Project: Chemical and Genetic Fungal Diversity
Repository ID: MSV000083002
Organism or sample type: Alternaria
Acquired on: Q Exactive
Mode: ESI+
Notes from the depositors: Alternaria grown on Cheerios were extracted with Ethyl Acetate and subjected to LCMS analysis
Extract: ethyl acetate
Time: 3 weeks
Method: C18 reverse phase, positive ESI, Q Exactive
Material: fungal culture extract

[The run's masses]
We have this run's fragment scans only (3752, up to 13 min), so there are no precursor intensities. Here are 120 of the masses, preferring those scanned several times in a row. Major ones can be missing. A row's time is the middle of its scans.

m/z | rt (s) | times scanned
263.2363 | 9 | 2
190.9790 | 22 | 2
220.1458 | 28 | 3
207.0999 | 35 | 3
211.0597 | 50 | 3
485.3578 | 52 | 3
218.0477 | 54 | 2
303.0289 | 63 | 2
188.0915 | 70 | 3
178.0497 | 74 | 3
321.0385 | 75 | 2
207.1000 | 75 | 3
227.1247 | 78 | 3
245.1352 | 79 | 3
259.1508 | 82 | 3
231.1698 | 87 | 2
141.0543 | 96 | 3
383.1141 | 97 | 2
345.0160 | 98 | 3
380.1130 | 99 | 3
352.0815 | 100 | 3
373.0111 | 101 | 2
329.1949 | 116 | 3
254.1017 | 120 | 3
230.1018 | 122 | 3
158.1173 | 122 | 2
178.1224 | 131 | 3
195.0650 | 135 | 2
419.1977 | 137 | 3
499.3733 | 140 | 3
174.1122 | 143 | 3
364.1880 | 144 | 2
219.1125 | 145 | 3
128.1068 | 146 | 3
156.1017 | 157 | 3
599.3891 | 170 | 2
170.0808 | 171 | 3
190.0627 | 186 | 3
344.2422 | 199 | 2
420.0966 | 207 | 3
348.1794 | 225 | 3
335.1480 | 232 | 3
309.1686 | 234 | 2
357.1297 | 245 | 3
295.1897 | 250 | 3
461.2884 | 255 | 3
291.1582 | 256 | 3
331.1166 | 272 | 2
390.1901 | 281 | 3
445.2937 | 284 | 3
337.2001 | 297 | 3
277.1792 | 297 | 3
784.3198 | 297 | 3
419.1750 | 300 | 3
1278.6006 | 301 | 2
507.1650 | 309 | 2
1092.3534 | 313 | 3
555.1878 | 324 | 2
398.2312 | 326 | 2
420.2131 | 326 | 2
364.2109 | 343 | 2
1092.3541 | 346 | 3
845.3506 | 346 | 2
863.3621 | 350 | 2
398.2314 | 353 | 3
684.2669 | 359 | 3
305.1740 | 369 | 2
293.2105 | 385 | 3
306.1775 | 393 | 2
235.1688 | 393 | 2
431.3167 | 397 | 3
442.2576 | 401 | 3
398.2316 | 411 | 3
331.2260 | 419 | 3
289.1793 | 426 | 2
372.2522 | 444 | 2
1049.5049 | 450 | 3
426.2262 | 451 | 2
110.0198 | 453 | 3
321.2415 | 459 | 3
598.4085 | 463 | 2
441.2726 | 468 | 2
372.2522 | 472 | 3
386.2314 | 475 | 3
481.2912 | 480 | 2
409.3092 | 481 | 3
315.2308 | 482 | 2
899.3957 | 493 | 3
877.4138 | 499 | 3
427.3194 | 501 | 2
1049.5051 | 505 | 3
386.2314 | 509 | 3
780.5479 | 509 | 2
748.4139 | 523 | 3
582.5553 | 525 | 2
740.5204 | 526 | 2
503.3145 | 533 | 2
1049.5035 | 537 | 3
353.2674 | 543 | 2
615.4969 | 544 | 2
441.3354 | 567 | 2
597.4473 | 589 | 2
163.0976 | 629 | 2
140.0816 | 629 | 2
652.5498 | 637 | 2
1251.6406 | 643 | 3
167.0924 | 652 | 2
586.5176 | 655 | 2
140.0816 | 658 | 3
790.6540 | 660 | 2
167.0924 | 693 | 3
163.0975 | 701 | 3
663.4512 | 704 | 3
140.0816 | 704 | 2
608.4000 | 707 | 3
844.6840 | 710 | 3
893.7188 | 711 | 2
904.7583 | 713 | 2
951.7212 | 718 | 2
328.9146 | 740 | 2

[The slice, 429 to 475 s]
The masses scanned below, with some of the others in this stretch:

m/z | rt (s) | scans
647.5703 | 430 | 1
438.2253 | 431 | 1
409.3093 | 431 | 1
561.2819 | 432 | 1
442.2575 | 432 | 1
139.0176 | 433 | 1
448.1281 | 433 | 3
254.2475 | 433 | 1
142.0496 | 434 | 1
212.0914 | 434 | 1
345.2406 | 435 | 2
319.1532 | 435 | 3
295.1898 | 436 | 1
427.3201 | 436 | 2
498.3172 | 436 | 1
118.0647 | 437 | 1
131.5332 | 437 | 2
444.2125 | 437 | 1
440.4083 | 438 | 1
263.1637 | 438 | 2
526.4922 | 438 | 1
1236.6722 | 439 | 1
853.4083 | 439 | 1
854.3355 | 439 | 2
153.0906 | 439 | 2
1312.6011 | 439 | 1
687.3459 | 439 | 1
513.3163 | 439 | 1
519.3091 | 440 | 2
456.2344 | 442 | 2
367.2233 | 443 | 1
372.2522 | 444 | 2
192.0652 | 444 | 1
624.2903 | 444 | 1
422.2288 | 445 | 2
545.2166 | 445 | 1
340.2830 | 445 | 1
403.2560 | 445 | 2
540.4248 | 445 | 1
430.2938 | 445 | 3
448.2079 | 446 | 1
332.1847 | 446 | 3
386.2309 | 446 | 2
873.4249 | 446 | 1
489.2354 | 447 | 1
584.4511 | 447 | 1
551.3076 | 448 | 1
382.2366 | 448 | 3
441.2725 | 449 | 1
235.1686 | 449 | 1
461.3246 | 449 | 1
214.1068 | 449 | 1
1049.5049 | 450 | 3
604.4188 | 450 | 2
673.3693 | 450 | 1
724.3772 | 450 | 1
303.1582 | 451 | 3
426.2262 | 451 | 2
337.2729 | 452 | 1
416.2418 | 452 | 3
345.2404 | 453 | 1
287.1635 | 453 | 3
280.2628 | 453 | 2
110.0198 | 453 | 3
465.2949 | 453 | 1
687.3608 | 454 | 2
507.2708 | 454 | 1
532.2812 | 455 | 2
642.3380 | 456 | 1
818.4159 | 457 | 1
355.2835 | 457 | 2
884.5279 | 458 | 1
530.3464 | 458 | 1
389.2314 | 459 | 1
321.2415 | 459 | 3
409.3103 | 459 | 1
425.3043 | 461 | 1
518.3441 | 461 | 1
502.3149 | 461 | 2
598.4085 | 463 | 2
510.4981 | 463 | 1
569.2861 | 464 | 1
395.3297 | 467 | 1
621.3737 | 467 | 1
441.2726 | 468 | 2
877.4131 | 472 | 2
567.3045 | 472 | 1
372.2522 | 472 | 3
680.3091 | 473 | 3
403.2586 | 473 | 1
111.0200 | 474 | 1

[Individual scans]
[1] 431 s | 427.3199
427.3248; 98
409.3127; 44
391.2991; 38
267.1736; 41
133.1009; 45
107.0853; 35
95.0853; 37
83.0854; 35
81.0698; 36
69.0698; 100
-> Losses from the precursor: 2 H2O to 391.2991. Small ions: 133.1009 C10H13+, 107.0853 C8H11+, 95.0853 C7H11+, 83.0854 C6H11+, 81.0698 C6H9+, 69.0698 C5H9+.

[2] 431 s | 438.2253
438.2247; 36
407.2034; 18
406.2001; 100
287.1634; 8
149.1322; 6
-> Ion formula probably C24H33NNaO5+. A better scan would help confirm this.

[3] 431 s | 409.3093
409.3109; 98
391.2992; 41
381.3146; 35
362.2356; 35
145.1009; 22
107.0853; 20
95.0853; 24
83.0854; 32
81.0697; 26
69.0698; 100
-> Ion formula probably C28H41O2+.
Annotated peaks:
- 69.0698 C5H9+
- 81.0697 C6H9+
- 83.0854 C6H11+
- 95.0853 C7H11+
- 107.0853 C8H11+
- 145.1009 C11H13+
- 381.3146 C27H41O+ (loss of CO)
- 391.2992 C28H39O+ (loss of H2O)
- 409.3109 C28H41O2+ (precursor)

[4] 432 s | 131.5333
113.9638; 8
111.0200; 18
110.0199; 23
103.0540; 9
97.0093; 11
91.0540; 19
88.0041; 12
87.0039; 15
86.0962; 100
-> Unknown.

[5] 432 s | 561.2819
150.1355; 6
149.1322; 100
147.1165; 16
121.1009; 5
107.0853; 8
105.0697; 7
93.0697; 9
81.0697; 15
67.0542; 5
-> Small ions: 149.1322 C11H17+, 147.1165 C11H15+, 107.0853 C8H11+, 105.0697 C8H9+, 93.0697 C7H9+, 81.0697 C6H9+. Formula candidates: C34H41O7+, score 0.12.

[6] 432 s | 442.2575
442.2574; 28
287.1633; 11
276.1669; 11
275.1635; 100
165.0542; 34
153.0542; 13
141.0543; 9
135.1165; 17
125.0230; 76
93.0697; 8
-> Ion formula probably C26H36NO5+. The call may need more than this one scan.
Annotated peaks:
- 93.0697 C7H9+
- 125.0230 C6H5O3+
- 135.1165 C10H15+
- 141.0543 C7H9O3+
- 153.0542 C8H9O3+
- 165.0542 C9H9O3+
- 275.1635 C17H23O3+ (loss of C9H13NO2)
- 287.1633 C18H23O3+ (loss of C8H13NO2)
- 442.2574 C26H36NO5+ (precursor)

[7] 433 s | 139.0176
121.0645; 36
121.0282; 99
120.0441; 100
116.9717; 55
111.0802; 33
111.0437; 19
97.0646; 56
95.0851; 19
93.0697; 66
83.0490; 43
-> No confident match or formula.

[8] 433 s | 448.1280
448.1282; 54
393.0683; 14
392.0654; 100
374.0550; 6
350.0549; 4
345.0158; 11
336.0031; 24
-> Likely metal adduct ion.

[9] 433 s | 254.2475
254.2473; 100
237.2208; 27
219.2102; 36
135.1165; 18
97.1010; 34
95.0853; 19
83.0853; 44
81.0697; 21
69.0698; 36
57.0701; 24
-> Likely formula C16H31NO ([M+H]+, ion C16H32NO+). Class: Fatty Acyls.
Annotated peaks:
- 57.0701 C4H9+ (loss of C12H23NO)
- 69.0698 C5H9+ (loss of C11H23NO)
- 81.0697 C6H9+ (loss of C10H23NO)
- 83.0853 C6H11+ (loss of C10H21NO)
- 95.0853 C7H11+ (loss of C9H21NO)
- 97.1010 C7H13+ (loss of C9H19NO)
- 135.1165 C10H15+
- 219.2102 C16H27+ (loss of H2O + NH3)
- 237.2208 C16H29O+ (loss of NH3)
- 254.2473 C16H32NO+ (precursor)

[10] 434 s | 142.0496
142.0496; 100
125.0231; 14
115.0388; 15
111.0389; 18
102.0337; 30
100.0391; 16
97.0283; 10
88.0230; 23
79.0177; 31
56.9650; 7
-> Ion formula probably C6H8NO3+.
Annotated peaks:
- 79.0177 C5H3O+ (loss of CH5NO2)
- 97.0283 C5H5O2+ (loss of CH3NO)
- 100.0391 C4H6NO2+ (loss of C2H2O)
- 115.0388 C5H7O3+ (loss of HCN)
- 125.0231 C6H5O3+ (loss of NH3)
- 142.0496 C6H8NO3+ (precursor)

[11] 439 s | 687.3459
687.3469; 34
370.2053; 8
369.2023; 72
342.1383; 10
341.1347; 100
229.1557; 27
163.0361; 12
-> Formula candidates: C32H57NaO12P+, score 0.25.

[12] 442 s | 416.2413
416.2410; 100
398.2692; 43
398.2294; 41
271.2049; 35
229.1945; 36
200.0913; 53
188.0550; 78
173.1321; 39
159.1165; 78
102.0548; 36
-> Likely formula C24H33NO5 ([M+H]+, ion C24H34NO5+).
Annotated peaks:
- 102.0548 C4H8NO2+
- 159.1165 C12H15+
- 173.1321 C13H17+
- 188.0550 C7H10NO5+
- 200.0913 C9H14NO4+
- 229.1945 C17H25+ (loss of C7H9NO5)
- 271.2049 C19H27O+ (loss of C5H7NO4)
- 416.2410 C24H34NO5+ (precursor)

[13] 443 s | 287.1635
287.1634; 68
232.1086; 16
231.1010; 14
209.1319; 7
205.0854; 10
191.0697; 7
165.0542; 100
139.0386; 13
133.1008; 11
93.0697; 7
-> The ion is C18H23O3+.
Annotated peaks:
- 93.0697 C7H9+ (loss of C11H14O3)
- 133.1008 C10H13+ (loss of C8H10O3)
- 139.0386 C7H7O3+ (loss of C11H16)
- 165.0542 C9H9O3+ (loss of C9H14)
- 191.0697 C11H11O3+ (loss of C7H12)
- 205.0854 C12H13O3+ (loss of C6H10)
- 209.1319 C16H17+ (loss of C2H6O3)
- 231.1010 C14H15O3+ (loss of C4H8)
- 232.1086 C14H16O3+•
- 287.1634 C18H23O3+ (precursor)

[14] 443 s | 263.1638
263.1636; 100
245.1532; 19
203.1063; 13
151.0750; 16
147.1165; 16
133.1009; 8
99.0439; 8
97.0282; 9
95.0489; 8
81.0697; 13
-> The ion is C16H23O3+.
Annotated peaks:
- 81.0697 C6H9+ (loss of C10H14O3)
- 95.0489 C6H7O+ (loss of C10H16O2)
- 97.0282 C5H5O2+ (loss of C11H18O)
- 99.0439 C5H7O2+ (loss of C11H16O)
- 133.1009 C10H13+ (loss of C6H10O3)
- 147.1165 C11H15+ (loss of C5H8O3)
- 151.0750 C9H11O2+ (loss of C7H12O)
- 203.1063 C13H15O2+ (loss of C3H8O)
- 245.1532 C16H21O2+ (loss of H2O)
- 263.1636 C16H23O3+ (precursor)
Candidates for C16H24O4 [M+H-H2O]+, with the chance of each:
- 0.28 CC1CCCC=CC2CC(O)CC2C(O)C=CC(=O)O1
- 0.72 other

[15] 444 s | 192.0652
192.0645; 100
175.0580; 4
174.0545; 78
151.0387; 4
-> The ion is C10H10NO3+.
Annotated peaks:
- 151.0387 C8H7O3+ (loss of C2H3N)
- 174.0545 C10H8NO2+ (loss of H2O)
- 192.0645 C10H10NO3+ (precursor)

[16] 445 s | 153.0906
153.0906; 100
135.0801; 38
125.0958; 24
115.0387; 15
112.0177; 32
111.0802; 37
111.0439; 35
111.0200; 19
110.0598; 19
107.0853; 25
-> The ion is C9H13O2+.
Annotated peaks:
- 107.0853 C8H11+ (loss of CH2O2)
- 111.0439 C6H7O2+ (loss of C3H6)
- 111.0802 C7H11O+ (loss of C2H2O)
- 125.0958 C8H13O+ (loss of CO)
- 135.0801 C9H11O+ (loss of H2O)
- 153.0906 C9H13O2+ (precursor)

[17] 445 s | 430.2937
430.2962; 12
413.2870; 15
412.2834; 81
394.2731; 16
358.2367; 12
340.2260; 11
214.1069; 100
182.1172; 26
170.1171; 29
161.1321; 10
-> Level 2: C26H39NO4 | [M+H]+ | CCC(C)c1c(O)c(C(=O)C2C3C(C)CC(C)CC3C=CC2C2(C)OC2C)c(O)n1C.
Annotated peaks:
- 161.1321 C12H17+
- 170.1171 C9H16NO2+
- 182.1172 C10H16NO2+
- 214.1069 C10H16NO4+
- 340.2260 C22H30NO2+ (loss of C4H10O2)
- 358.2367 C22H32NO3+ (loss of C4H8O)
- 394.2731 C26H36NO2+ (loss of 2 H2O)
- 412.2834 C26H38NO3+ (loss of H2O)
- 430.2962 C26H40NO4+ (precursor)

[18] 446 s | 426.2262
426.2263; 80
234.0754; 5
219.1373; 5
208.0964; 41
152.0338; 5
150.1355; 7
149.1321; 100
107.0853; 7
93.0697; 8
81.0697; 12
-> The ion is C25H32NO5+.
Annotated peaks:
- 81.0697 C6H9+
- 93.0697 C7H9+
- 107.0853 C8H11+
- 149.1321 C11H17+
- 152.0338 C7H6NO3+
- 208.0964 C11H14NO3+
- 219.1373 C14H19O2+
- 234.0754 C12H12NO4+ (loss of C13H20O)
- 426.2263 C25H32NO5+ (precursor)

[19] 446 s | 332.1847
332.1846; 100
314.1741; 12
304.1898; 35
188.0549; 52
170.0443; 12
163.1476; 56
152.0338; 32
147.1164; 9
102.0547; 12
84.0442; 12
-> The ion is C19H26NO4+.
Annotated peaks:
- 84.0442 C4H6NO+
- 102.0547 C4H8NO2+
- 147.1164 C11H15+ (loss of C8H11NO4)
- 152.0338 C7H6NO3+ (loss of C12H20O)
- 163.1476 C12H19+ (loss of C7H7NO4)
- 170.0443 C7H8NO4+ (loss of C12H18)
- 304.1898 C18H26NO3+ (loss of CO)
- 314.1741 C19H24NO3+ (loss of H2O)
- 332.1846 C19H26NO4+ (precursor)

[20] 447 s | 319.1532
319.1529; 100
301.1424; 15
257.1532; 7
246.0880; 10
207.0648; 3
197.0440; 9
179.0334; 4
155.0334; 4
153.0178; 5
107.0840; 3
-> Likely formula C18H22O5 ([M+H]+, ion C18H23O5+).
Annotated peaks:
- 153.0178 C7H5O4+ (loss of C11H18O)
- 155.0334 C7H7O4+ (loss of C11H16O)
- 179.0334 C9H7O4+ (loss of C9H16O)
- 197.0440 C9H9O5+ (loss of C9H14)
- 207.0648 C11H11O4+ (loss of C7H12O)
- 246.0880 C14H14O4+•
- 257.1532 C17H21O2+ (loss of CH2O3)
- 301.1424 C18H21O4+ (loss of H2O)
- 319.1529 C18H23O5+ (precursor)

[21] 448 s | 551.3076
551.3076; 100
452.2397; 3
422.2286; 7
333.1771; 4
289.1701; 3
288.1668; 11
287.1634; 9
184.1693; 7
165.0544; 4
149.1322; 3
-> Small ions: 149.1322 C11H17+. Formula candidates: C30H44N2NaO6+, score 0.09.

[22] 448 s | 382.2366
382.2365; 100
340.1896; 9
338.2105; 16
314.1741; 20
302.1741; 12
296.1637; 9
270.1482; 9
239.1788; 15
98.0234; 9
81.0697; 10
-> The ion is C24H32NO3+.
Annotated peaks:
- 81.0697 C6H9+
- 98.0234 C4H4NO2+
- 239.1788 C18H23+ (loss of C6H9NO3)
- 270.1482 C17H20NO2+ (loss of C7H12O)
- 296.1637 C19H22NO2+ (loss of C5H10O)
- 302.1741 C18H24NO3+ (loss of C6H8)
- 314.1741 C19H24NO3+ (loss of C5H8)
- 338.2105 C22H28NO2+ (loss of C2H4O)
- 340.1896 C21H26NO3+ (loss of C3H6)
- 382.2365 C24H32NO3+ (precursor)

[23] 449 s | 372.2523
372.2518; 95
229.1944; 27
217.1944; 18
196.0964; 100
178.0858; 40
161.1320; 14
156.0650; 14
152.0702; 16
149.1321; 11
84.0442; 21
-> Likely formula C23H33NO3 ([M+H]+, ion C23H34NO3+).
Annotated peaks:
- 84.0442 C4H6NO+
- 149.1321 C11H17+
- 152.0702 C8H10NO2+
- 156.0650 C7H10NO3+
- 161.1320 C12H17+
- 178.0858 C10H12NO2+ (loss of C13H22O)
- 196.0964 C10H14NO3+ (loss of C13H20)
- 217.1944 C16H25+ (loss of C7H9NO3)
- 229.1944 C17H25+ (loss of C6H9NO3)
- 372.2518 C23H34NO3+ (precursor)

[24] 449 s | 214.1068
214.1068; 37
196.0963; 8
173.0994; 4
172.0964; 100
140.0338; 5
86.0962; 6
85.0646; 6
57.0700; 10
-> The ion is C10H16NO4+.
Annotated peaks:
- 57.0700 C4H9+ (loss of C6H7NO4)
- 85.0646 C5H9O+ (loss of C5H7NO3)
- 86.0962 C5H12N+ (loss of C5H4O4)
- 140.0338 C6H6NO3+ (loss of C4H10O)
- 172.0964 C8H14NO3+ (loss of C2H2O)
- 196.0963 C10H14NO3+ (loss of H2O)
- 214.1068 C10H16NO4+ (precursor)

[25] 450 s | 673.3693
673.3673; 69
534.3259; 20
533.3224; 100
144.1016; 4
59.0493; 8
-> Small ions: 59.0493 C3H7O+.

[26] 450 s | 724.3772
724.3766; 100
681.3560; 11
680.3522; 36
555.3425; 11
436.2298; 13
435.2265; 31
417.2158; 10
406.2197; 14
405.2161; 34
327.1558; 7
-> Not annotated.

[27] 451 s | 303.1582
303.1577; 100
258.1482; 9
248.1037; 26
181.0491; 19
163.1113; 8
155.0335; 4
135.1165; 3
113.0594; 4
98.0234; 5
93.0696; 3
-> Likely formula C18H22O4 ([M+H]+, ion C18H23O4+).
Annotated peaks:
- 93.0696 C7H9+
- 113.0594 C6H9O2+ (loss of C12H14O2)
- 135.1165 C10H15+ (loss of C8H8O4)
- 155.0335 C7H7O4+ (loss of C11H16)
- 163.1113 C11H15O+ (loss of C7H8O3)
- 181.0491 C9H9O4+ (loss of C9H14)
- 248.1037 C14H16O4+•
- 303.1577 C18H23O4+ (precursor)
Candidates for C18H22O4 [M+H]+, with the chance of each:
- 0.21 prosolanapyrone III, CC=CC=CCCCCC=Cc1cc(OC)c(C=O)c(=O)o1
- 0.09 C=C1CCC(=C(C)C)CC1CC1=C(O)C(=O)C(OC)=CC1=O
- 0.07 Solanapyrone A, COc1cc(C2C(C)C=CC3CCCCC32)oc(=O)c1C=O
- 0.63 other

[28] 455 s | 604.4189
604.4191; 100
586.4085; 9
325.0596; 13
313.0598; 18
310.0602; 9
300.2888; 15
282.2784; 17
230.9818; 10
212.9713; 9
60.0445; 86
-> Ion formula probably C35H58NO7+. This ion alone may not settle the call.
Annotated peaks:
- 60.0445 C2H6NO+
- 282.2784 C18H36NO+
- 300.2888 C18H38NO2+
- 586.4085 C35H56NO6+ (loss of H2O)
- 604.4191 C35H58NO7+ (precursor)

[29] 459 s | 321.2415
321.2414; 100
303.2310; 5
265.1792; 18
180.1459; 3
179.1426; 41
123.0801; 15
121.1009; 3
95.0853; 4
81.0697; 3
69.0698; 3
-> A weak lead: FA 20:4;O, C20H32O3, [M+H]+.
Annotated peaks:
- 69.0698 C5H9+
- 81.0697 C6H9+
- 95.0853 C7H11+
- 121.1009 C9H13+
- 123.0801 C8H11O+ (loss of C12H22O2)
- 179.1426 C12H19O+ (loss of C8H14O2)
- 265.1792 C16H25O3+ (loss of C4H8)
- 303.2310 C20H31O2+ (loss of H2O)
- 321.2414 C20H33O3+ (precursor)

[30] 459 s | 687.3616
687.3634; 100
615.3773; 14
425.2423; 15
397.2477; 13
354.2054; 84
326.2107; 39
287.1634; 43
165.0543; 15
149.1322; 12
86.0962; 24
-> Small ions: 149.1322 C11H17+, 86.0962 C5H12N+. Formula candidates: C40H51N2O8+, score 0.14.

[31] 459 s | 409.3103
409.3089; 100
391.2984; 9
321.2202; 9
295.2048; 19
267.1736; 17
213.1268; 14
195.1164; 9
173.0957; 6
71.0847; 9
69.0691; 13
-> Ion formula probably C28H41O2+. A better scan would help confirm this.
Annotated peaks:
- 69.0691 C5H9+
- 71.0847 C5H11+
- 173.0957 C12H13O+
- 195.1164 C15H15+
- 213.1268 C15H17O+ (loss of C13H24O)
- 267.1736 C19H23O+ (loss of C9H18O)
- 295.2048 C21H27O+ (loss of C7H14O)
- 321.2202 C23H29O+ (loss of C5H12O)
- 391.2984 C28H39O+ (loss of H2O)
- 409.3089 C28H41O2+ (precursor)

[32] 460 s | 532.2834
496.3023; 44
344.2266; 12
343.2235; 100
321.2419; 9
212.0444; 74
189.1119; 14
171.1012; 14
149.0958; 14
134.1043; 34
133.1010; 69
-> Small ions: 171.1012 C9H15O3+, 149.0958 C10H13O+, 133.1010 C10H13+.

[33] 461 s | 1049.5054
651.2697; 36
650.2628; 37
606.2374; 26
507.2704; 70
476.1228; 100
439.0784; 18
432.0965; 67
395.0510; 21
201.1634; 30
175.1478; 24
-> Not annotated.

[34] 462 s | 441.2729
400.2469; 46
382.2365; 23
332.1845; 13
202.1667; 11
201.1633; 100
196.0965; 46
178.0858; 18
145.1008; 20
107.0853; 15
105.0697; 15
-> Ion formula probably C26H37N2O4+. This ion alone may not settle the call.
Annotated peaks:
- 105.0697 C8H9+
- 107.0853 C8H11+
- 145.1008 C11H13+
- 178.0858 C10H12NO2+
- 196.0965 C10H14NO3+
- 201.1633 C15H21+
- 332.1845 C19H26NO4+ (loss of C7H11N)
- 382.2365 C24H32NO3+ (loss of C2H5NO)
- 400.2469 C24H34NO4+ (loss of C2H3N)

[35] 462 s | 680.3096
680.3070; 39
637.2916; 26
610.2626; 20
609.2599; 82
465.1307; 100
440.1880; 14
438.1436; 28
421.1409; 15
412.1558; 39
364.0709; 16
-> Unassigned.

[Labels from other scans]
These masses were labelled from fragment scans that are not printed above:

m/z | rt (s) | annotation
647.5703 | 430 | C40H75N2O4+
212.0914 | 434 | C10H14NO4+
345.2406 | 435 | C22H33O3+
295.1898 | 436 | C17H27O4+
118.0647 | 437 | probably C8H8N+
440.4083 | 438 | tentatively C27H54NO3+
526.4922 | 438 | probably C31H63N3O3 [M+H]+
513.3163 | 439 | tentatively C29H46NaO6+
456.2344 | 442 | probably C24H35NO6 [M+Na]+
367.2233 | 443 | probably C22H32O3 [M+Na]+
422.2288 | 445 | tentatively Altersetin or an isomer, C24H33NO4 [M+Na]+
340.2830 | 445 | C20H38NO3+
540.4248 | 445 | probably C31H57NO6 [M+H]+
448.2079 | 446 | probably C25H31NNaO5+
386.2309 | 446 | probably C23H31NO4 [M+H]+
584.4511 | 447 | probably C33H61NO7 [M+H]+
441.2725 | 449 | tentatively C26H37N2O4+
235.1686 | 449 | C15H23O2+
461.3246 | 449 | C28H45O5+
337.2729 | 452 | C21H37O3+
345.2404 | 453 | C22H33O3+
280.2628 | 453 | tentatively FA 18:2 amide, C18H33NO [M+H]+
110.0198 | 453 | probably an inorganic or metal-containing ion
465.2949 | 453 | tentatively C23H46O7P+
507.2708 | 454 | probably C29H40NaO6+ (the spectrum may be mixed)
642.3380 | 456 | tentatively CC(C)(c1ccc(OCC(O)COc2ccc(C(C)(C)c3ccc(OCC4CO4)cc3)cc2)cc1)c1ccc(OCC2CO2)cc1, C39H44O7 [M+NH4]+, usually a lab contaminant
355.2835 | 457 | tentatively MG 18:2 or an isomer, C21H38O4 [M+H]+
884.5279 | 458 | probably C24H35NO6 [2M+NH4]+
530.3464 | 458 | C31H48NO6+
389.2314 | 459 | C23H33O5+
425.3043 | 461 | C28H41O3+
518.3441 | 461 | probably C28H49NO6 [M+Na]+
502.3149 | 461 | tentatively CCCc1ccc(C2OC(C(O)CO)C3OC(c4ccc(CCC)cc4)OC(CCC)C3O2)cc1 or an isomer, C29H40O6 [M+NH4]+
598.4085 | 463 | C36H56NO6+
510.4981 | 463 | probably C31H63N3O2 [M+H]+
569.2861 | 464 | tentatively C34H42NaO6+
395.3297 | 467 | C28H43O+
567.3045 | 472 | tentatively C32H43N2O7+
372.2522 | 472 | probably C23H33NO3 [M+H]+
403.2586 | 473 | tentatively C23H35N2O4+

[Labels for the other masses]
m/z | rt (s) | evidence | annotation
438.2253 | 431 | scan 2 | tentatively C24H33NNaO5+
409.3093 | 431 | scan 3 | tentatively C28H41O2+
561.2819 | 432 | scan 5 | unknown
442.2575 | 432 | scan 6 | tentatively C26H36NO5+
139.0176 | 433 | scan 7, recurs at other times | unknown (perhaps background, or a peak's tail)
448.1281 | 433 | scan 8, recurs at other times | probably a metal adduct ion (perhaps background, or a peak's tail)
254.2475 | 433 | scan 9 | probably C16H31NO [M+H]+
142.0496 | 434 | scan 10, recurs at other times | tentatively C6H8NO3+ (perhaps background, or a peak's tail)
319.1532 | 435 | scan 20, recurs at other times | probably C18H22O5 [M+H]+ (perhaps background, or a peak's tail)
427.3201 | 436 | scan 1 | unknown
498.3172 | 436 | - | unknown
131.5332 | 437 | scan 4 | unknown
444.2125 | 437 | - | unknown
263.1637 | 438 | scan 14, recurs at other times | C16H23O3+ (perhaps background, or a peak's tail)
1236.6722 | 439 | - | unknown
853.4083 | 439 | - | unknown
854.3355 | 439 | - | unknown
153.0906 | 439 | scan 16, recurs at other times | C9H13O2+ (perhaps background, or a peak's tail)
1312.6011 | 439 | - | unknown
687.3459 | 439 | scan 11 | unknown
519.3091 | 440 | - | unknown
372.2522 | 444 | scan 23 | probably C23H33NO3 [M+H]+
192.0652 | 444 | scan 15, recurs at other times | C10H10NO3+ (perhaps background, or a peak's tail)
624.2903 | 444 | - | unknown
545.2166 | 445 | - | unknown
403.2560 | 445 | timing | probably [M+NH4]+ of the molecule that gives 386.2309 (C23H31NO4)
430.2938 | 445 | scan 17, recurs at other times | putatively CCC(C)c1c(O)c(C(=O)C2C3C(C)CC(C)CC3C=CC2C2(C)OC2C)c(O)n1C, C26H39NO4 [M+H]+ (perhaps background, or a peak's tail)
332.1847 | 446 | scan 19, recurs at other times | C19H26NO4+ (perhaps background, or a peak's tail)
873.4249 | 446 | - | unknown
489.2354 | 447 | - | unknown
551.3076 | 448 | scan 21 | unknown
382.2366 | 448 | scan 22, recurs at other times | C24H32NO3+ (perhaps background, or a peak's tail)
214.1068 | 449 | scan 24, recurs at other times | C10H16NO4+ (perhaps background, or a peak's tail)
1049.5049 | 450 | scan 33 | unknown
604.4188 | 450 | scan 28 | tentatively C35H58NO7+
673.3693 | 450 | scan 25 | unknown
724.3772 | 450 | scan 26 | unknown
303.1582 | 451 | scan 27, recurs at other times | probably C18H22O4 [M+H]+ (perhaps background, or a peak's tail)
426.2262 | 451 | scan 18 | C25H32NO5+
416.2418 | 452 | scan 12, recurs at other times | probably C24H33NO5 [M+H]+ (perhaps background, or a peak's tail)
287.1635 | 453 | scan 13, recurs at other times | C18H23O3+ (perhaps background, or a peak's tail)
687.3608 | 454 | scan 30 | unknown
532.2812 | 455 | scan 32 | unknown
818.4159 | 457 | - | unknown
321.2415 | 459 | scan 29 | tentatively FA 20:4;O, C20H32O3 [M+H]+
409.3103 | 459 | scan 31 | tentatively C28H41O2+
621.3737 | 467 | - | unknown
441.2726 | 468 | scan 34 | tentatively C26H37N2O4+
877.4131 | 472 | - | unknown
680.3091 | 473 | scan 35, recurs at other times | unknown (perhaps background, or a peak's tail)
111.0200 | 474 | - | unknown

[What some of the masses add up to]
- At 446 s, 2 masses probably come from one molecule, C23H31NO4: 386.2309 [M+H]+ and 403.2560 [M+NH4]+.